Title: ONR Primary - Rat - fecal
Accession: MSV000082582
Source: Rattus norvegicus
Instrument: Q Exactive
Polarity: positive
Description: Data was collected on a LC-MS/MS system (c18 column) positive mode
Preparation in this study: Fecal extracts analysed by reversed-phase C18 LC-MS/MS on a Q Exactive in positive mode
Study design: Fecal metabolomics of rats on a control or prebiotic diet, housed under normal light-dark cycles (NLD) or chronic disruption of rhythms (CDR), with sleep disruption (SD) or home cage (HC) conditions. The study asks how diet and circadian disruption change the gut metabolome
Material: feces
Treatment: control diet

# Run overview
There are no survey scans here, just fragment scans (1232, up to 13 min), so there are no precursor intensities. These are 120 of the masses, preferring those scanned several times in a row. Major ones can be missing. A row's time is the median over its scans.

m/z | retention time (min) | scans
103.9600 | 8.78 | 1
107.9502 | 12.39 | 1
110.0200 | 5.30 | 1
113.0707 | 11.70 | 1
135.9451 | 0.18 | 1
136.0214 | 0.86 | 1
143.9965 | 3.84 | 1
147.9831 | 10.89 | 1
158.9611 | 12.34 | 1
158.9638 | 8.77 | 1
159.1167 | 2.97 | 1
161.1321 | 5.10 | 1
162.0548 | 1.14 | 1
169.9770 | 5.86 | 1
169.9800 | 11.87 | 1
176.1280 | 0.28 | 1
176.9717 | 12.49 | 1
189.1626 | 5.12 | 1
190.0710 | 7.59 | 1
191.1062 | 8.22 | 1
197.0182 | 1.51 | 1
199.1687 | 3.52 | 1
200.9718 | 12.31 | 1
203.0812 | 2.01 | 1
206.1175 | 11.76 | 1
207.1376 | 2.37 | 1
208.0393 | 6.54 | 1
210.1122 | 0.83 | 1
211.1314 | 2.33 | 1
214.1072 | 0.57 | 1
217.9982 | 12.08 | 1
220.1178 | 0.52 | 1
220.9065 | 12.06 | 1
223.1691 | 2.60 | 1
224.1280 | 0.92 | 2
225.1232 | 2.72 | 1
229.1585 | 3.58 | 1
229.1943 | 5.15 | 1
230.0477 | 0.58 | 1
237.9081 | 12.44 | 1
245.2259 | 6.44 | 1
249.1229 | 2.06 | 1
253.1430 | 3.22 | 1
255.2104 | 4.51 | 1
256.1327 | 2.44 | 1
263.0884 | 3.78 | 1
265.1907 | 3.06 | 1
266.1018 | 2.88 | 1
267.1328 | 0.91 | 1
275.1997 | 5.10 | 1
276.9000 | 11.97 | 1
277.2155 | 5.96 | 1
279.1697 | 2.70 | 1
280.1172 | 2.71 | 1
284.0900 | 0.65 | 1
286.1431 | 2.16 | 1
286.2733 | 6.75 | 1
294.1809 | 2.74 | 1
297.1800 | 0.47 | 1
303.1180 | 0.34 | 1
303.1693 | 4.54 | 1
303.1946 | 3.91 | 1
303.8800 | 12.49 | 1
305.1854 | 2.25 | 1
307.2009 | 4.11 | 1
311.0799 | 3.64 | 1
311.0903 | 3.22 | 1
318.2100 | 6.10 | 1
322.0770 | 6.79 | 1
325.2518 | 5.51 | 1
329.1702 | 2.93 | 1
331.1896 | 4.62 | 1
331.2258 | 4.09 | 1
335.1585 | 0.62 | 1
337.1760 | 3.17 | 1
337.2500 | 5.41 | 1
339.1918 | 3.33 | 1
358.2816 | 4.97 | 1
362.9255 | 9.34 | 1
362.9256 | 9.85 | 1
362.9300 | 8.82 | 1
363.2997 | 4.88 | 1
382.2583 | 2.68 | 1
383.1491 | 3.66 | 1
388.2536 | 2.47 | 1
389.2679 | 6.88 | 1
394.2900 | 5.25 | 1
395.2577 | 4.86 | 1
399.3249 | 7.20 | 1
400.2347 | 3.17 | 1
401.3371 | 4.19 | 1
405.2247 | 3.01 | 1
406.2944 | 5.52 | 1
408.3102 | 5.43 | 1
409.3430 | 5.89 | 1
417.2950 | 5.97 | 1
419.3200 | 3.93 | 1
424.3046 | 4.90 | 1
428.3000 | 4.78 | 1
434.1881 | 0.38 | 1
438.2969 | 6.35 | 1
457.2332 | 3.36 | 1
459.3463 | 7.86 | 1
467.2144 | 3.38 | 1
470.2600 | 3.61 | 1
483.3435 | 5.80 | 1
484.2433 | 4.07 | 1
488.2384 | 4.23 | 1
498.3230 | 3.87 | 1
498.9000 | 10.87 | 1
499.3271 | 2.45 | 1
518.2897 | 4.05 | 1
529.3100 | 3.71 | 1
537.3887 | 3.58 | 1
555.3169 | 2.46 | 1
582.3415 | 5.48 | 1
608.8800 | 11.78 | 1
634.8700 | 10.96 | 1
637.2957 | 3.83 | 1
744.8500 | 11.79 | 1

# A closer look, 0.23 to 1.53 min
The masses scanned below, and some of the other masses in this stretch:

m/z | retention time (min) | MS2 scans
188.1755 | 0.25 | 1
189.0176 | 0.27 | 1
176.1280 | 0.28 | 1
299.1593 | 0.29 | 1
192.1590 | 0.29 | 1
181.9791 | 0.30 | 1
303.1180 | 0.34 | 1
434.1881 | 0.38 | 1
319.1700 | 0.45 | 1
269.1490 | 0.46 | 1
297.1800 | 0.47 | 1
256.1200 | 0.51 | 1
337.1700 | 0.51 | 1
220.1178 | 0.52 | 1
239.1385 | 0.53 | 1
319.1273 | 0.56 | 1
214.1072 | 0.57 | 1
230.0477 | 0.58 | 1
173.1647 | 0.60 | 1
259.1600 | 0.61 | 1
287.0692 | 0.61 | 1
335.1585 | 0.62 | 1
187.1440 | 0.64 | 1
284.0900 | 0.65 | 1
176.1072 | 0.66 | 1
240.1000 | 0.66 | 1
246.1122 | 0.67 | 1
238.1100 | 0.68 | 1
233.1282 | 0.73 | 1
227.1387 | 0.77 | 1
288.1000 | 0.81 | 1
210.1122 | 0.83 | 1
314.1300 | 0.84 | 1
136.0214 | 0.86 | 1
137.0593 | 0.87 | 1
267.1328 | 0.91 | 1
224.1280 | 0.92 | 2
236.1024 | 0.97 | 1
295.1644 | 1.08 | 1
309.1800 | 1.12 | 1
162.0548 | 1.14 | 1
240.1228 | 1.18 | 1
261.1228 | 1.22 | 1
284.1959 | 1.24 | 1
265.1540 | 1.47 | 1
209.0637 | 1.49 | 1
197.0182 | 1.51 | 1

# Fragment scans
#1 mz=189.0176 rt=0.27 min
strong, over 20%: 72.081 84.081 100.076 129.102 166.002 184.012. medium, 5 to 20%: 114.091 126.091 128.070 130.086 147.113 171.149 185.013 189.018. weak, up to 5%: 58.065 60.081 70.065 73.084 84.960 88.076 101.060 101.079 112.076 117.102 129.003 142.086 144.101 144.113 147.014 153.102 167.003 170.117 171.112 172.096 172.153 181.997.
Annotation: Unassigned.

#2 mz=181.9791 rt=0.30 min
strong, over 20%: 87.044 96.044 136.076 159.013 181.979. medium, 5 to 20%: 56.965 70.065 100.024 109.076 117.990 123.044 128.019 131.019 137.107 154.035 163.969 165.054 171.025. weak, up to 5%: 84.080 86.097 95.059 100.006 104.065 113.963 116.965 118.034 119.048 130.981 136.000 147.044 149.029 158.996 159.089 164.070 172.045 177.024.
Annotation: Precursor loses H2O to 163.969.

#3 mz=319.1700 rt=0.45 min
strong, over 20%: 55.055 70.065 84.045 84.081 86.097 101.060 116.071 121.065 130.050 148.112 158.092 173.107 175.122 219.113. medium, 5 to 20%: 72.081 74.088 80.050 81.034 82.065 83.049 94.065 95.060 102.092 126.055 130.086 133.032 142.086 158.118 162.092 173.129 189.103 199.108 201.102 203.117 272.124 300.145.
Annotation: By mass alone: 173.107 C11H13N2+, 158.118 C8H16NO2+, 148.112 C10H14N+, 130.086 C6H12NO2+, 130.050 C5H8NO3+, 126.055 C6H8NO2+, 121.065 C8H9O+, 116.071 C5H10NO2+, 102.092 C5H12NO+, 101.060 C5H9O2+, 95.060 C5H7N2+, 94.065 C6H8N+, 86.097 C5H12N+, 84.081 C5H10N+, 84.045 C4H6NO+, 83.049 C5H7O+, 82.065 C5H8N+, 81.034 C5H5O+, 80.050 C5H6N+, 72.081 C4H10N+, 70.065 C4H8N+, 55.055 C4H7+. Commonly read as 86.097 (leucine or isoleucine immonium), 84.081 (lysine or pipecolate immonium), 84.045 (glutamate or glutamine fragment), though other structures fit.

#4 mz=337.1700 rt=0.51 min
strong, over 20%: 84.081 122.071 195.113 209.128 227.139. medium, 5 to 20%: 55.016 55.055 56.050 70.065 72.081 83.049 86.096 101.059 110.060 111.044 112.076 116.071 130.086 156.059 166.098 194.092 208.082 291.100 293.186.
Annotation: By mass alone: 166.098 C8H12N3O+, 130.086 C6H12NO2+, 122.071 C6H8N3+, 116.071 C5H10NO2+, 112.076 C6H10NO+, 110.060 C6H8NO+, 86.096 C5H12N+, 84.081 C5H10N+, 83.049 C5H7O+, 72.081 C4H10N+, 70.065 C4H8N+, 56.050 C3H6N+, 55.055 C4H7+. Commonly read as 84.081 (lysine or pipecolate immonium), 70.065 (proline immonium), though other structures fit.

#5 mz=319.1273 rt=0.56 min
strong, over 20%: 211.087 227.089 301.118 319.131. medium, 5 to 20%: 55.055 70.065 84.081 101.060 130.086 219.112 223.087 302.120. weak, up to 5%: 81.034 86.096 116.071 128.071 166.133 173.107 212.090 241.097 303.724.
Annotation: Precursor loses H2O to 301.118. By mass alone: 130.086 C6H12NO2+, 101.060 C5H9O2+, 84.081 C5H10N+, 70.065 C4H8N+, 55.055 C4H7+. Commonly read as 84.081 (lysine or pipecolate immonium), though other structures fit.

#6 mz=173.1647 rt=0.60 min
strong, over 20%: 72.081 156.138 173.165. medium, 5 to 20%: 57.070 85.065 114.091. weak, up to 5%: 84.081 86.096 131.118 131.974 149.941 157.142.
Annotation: C9H21N2O+; most likely C9H20N2O as [M+H]+. No structure assigned. Class: Carboximidic acids and derivatives.
Peak formulas, by exact mass: 173.165 C9H21N2O+ (precursor); 156.138 C9H18NO+ (loss of NH3); 114.091 C6H12NO+ (loss of C3H9N); 85.065 C5H9O+ (loss of C4H12N2); 72.081 C4H10N+; 57.070 C4H9+

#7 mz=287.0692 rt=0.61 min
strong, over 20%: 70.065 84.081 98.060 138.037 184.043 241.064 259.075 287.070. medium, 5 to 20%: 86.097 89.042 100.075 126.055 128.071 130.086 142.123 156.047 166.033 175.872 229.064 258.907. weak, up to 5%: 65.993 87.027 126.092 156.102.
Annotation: Composition C11H15N2O5S+; not identified further.
Peak formulas, by exact mass: 287.070 C11H15N2O5S+ (precursor); 259.075 C10H15N2O4S+ (loss of CO); 241.064 C10H13N2O3S+ (loss of CH2O2); 229.064 C9H13N2O3S+ (loss of C2H2O2); 184.043 C8H10NO2S+; 166.033 C8H8NOS+; 156.102 C8H14NO2+; 156.047 C7H10NOS+; 138.037 C7H8NS+; 130.086 C6H12NO2+; 128.071 C6H10NO2+; 126.092 C7H12NO+; 126.055 C6H8NO2+; 100.075 C5H10NO+; 98.060 C5H8NO+; 89.042 C4H9S+; 87.027 C4H7S+; 86.097 C5H12N+; 84.081 C5H10N+; 70.065 C4H8N+

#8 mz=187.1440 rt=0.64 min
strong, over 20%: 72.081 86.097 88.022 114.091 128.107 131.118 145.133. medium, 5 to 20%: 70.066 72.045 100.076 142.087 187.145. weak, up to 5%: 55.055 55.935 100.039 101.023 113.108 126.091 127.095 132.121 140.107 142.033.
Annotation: C9H19N2O2+; most likely C9H18N2O2 as [M+H]+. No structure assigned. Class: Carboxylic acids and derivatives.
Peak formulas, by exact mass: 187.145 C9H19N2O2+ (precursor); 145.133 C7H17N2O+ (loss of C2H2O); 142.087 C7H12NO2+ (loss of C2H7N); 131.118 C6H15N2O+ (loss of C3H4O); 128.107 C7H14NO+ (loss of C2H5NO); 126.091 C7H12NO+ (loss of C2H7NO); 114.091 C6H12NO+ (loss of C3H7NO); 113.108 C6H13N2+ (loss of C3H6O2); 100.076 C5H10NO+ (loss of C4H9NO); 100.039 C4H6NO2+ (loss of C5H13N); 86.097 C5H12N+; 72.081 C4H10N+; 72.045 C3H6NO+; 70.066 C4H8N+
Candidates for C9H18N2O2 [M+H]+, with the chance of each: N-(4-acetamidobutyl)propanamide, CCC(=O)NCCCCNC(C)=O (in silico) (0.15); N-(5-acetamidopentyl)acetamide, CC(=O)NCCCCCNC(C)=O (0.05); not listed (0.80)

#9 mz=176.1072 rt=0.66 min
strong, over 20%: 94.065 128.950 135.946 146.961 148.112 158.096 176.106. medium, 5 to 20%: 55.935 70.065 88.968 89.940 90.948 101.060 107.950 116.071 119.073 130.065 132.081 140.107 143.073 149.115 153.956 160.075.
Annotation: Composition C11H14NO+; not identified further.
Peak formulas, by exact mass: 176.106 C11H14NO+ (precursor); 160.075 C10H10NO+ (loss of CH4); 158.096 C11H12N+ (loss of H2O); 148.112 C10H14N+ (loss of CO); 132.081 C9H10N+ (loss of C2H4O); 130.065 C9H8N+ (loss of C2H6O); 94.065 C6H8N+ (loss of C5H6O); 70.065 C4H8N+

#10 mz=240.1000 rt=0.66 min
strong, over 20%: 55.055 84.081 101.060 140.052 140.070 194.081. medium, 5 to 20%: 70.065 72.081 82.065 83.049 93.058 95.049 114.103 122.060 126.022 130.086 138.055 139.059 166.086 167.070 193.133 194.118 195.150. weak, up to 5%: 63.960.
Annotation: By mass alone: 138.055 C7H8NO2+, 122.060 C7H8NO+, 114.103 C5H12N3+, 101.060 C5H9O2+, 95.049 C6H7O+, 84.081 C5H10N+, 83.049 C5H7O+, 82.065 C5H8N+, 72.081 C4H10N+, 70.065 C4H8N+, 55.055 C4H7+. Commonly read as 84.081 (lysine or pipecolate immonium), though other structures fit.

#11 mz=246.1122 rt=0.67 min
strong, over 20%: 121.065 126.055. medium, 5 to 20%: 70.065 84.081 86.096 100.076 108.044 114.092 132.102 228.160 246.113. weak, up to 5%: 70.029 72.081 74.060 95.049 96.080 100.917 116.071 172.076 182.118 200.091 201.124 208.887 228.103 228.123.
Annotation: Composition C14H16NO3+; not identified further.
Peak formulas, by exact mass: 246.113 C14H16NO3+ (precursor); 126.055 C6H8NO2+; 121.065 C8H9O+; 116.071 C5H10NO2+; 114.092 C6H12NO+; 108.044 C6H6NO+; 100.076 C5H10NO+; 84.081 C5H10N+; 74.060 C3H8NO+; 70.065 C4H8N+

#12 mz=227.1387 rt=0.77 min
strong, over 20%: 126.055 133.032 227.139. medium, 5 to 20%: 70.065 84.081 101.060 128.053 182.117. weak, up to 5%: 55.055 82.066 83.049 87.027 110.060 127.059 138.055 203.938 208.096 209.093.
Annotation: Tentative composition C11H19N2O3+. Another ion of the same compound would help confirm this.

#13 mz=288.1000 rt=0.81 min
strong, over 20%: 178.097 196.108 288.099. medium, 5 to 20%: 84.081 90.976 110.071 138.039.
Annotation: By mass alone: 110.071 C5H8N3+, 84.081 C5H10N+. Tentative formulas, best first: C11H18N3O4S+ 0.39.

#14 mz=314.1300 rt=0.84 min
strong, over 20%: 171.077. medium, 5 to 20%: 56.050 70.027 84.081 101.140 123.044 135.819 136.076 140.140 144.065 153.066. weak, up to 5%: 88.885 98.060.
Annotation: By mass alone: 171.077 C7H11N2O3+, 153.066 C7H9N2O2+, 144.065 C6H10NO3+, 136.076 C8H10NO+, 84.081 C5H10N+, 56.050 C3H6N+.

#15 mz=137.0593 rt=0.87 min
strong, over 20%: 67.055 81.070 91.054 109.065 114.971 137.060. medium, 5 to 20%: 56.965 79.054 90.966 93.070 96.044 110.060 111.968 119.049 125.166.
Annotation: Composition C8H9O2+; not identified further.
Peak formulas, by exact mass: 137.060 C8H9O2+ (precursor); 119.049 C8H7O+ (loss of H2O); 109.065 C7H9O+ (loss of CO); 93.070 C7H9+ (loss of CO2); 91.054 C7H7+ (loss of CH2O2); 81.070 C6H9+ (loss of C2O2); 79.054 C6H7+ (loss of C2H2O2); 67.055 C5H7+ (loss of C3H2O2)
Candidates for C8H8O2 [M+H]+, with the chance of each: Phenylacetic acid, O=C(O)Cc1ccccc1 (0.13); 5-[(E)-but-2-enylidene]furan-2-one, CC=CC=C1C=CC(=O)O1 (0.03); not listed (0.84)

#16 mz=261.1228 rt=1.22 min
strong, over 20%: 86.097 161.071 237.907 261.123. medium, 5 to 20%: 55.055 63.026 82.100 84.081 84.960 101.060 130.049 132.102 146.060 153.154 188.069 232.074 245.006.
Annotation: Tentative composition C14H17N2O3+.
Peak formulas, by exact mass: 261.123 C14H17N2O3+ (precursor); 161.071 C9H9N2O+; 146.060 C9H8NO+; 130.049 C5H8NO3+; 101.060 C5H9O2+; 86.097 C5H12N+; 84.081 C5H10N+; 55.055 C4H7+

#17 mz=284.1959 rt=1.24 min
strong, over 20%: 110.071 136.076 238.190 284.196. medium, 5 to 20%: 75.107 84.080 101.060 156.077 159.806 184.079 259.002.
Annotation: C14H26N3O3+; most likely C14H25N3O3 as [M+H]+. No structure assigned. Class: Carboxylic acids and derivatives. This scan alone may not settle the call.
Peak formulas, by exact mass: 284.196 C14H26N3O3+ (precursor); 238.190 C13H24N3O+ (loss of CH2O2); 156.077 C6H10N3O2+; 136.076 C8H10NO+; 110.071 C5H8N3+; 101.060 C5H9O2+; 84.080 C5H10N+

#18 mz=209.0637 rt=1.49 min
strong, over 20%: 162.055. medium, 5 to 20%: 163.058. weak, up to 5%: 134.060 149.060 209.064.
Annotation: C10H10NO4+; most likely C10H9NO4 as [M+H]+. No structure assigned. What was isolated is the M+1 isotope of that ion.

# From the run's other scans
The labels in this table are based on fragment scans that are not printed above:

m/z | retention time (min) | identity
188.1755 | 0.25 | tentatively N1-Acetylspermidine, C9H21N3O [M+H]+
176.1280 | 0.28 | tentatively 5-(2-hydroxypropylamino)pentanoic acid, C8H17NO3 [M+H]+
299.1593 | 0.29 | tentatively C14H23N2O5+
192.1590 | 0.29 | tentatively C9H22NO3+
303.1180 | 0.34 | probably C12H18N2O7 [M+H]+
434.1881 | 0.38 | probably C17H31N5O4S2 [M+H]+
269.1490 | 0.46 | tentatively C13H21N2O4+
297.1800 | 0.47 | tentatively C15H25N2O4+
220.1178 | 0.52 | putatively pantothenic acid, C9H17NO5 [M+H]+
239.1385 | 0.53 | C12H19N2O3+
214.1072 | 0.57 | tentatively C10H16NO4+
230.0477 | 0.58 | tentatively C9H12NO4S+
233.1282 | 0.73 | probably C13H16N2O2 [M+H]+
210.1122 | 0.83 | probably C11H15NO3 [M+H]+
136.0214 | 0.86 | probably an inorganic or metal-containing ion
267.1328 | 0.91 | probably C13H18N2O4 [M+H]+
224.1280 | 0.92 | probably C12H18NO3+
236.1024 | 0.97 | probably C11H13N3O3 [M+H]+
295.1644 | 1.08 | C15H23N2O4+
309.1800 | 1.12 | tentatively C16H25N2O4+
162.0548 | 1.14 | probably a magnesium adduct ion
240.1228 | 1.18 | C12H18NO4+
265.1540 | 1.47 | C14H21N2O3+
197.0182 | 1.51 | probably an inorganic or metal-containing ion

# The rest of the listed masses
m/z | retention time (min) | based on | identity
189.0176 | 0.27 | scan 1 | unknown
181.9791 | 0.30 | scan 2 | unknown
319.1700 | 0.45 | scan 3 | unknown
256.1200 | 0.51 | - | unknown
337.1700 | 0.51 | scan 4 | unknown
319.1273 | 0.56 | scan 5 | unknown
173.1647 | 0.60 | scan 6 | probably C9H20N2O [M+H]+
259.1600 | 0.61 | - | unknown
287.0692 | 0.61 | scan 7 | C11H15N2O5S+
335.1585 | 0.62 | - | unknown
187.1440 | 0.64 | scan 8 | probably C9H18N2O2 [M+H]+
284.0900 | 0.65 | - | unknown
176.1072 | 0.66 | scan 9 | C11H14NO+
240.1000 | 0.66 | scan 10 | unknown
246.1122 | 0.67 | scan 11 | C14H16NO3+
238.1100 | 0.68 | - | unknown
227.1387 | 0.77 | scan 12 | tentatively C11H19N2O3+
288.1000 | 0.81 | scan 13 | unknown
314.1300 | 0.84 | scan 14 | unknown
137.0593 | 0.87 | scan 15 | C8H9O2+
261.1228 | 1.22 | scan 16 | tentatively C14H17N2O3+
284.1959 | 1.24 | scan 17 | probably C14H25N3O3 [M+H]+
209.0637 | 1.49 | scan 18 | perhaps an isotope peak of C10H10NO4+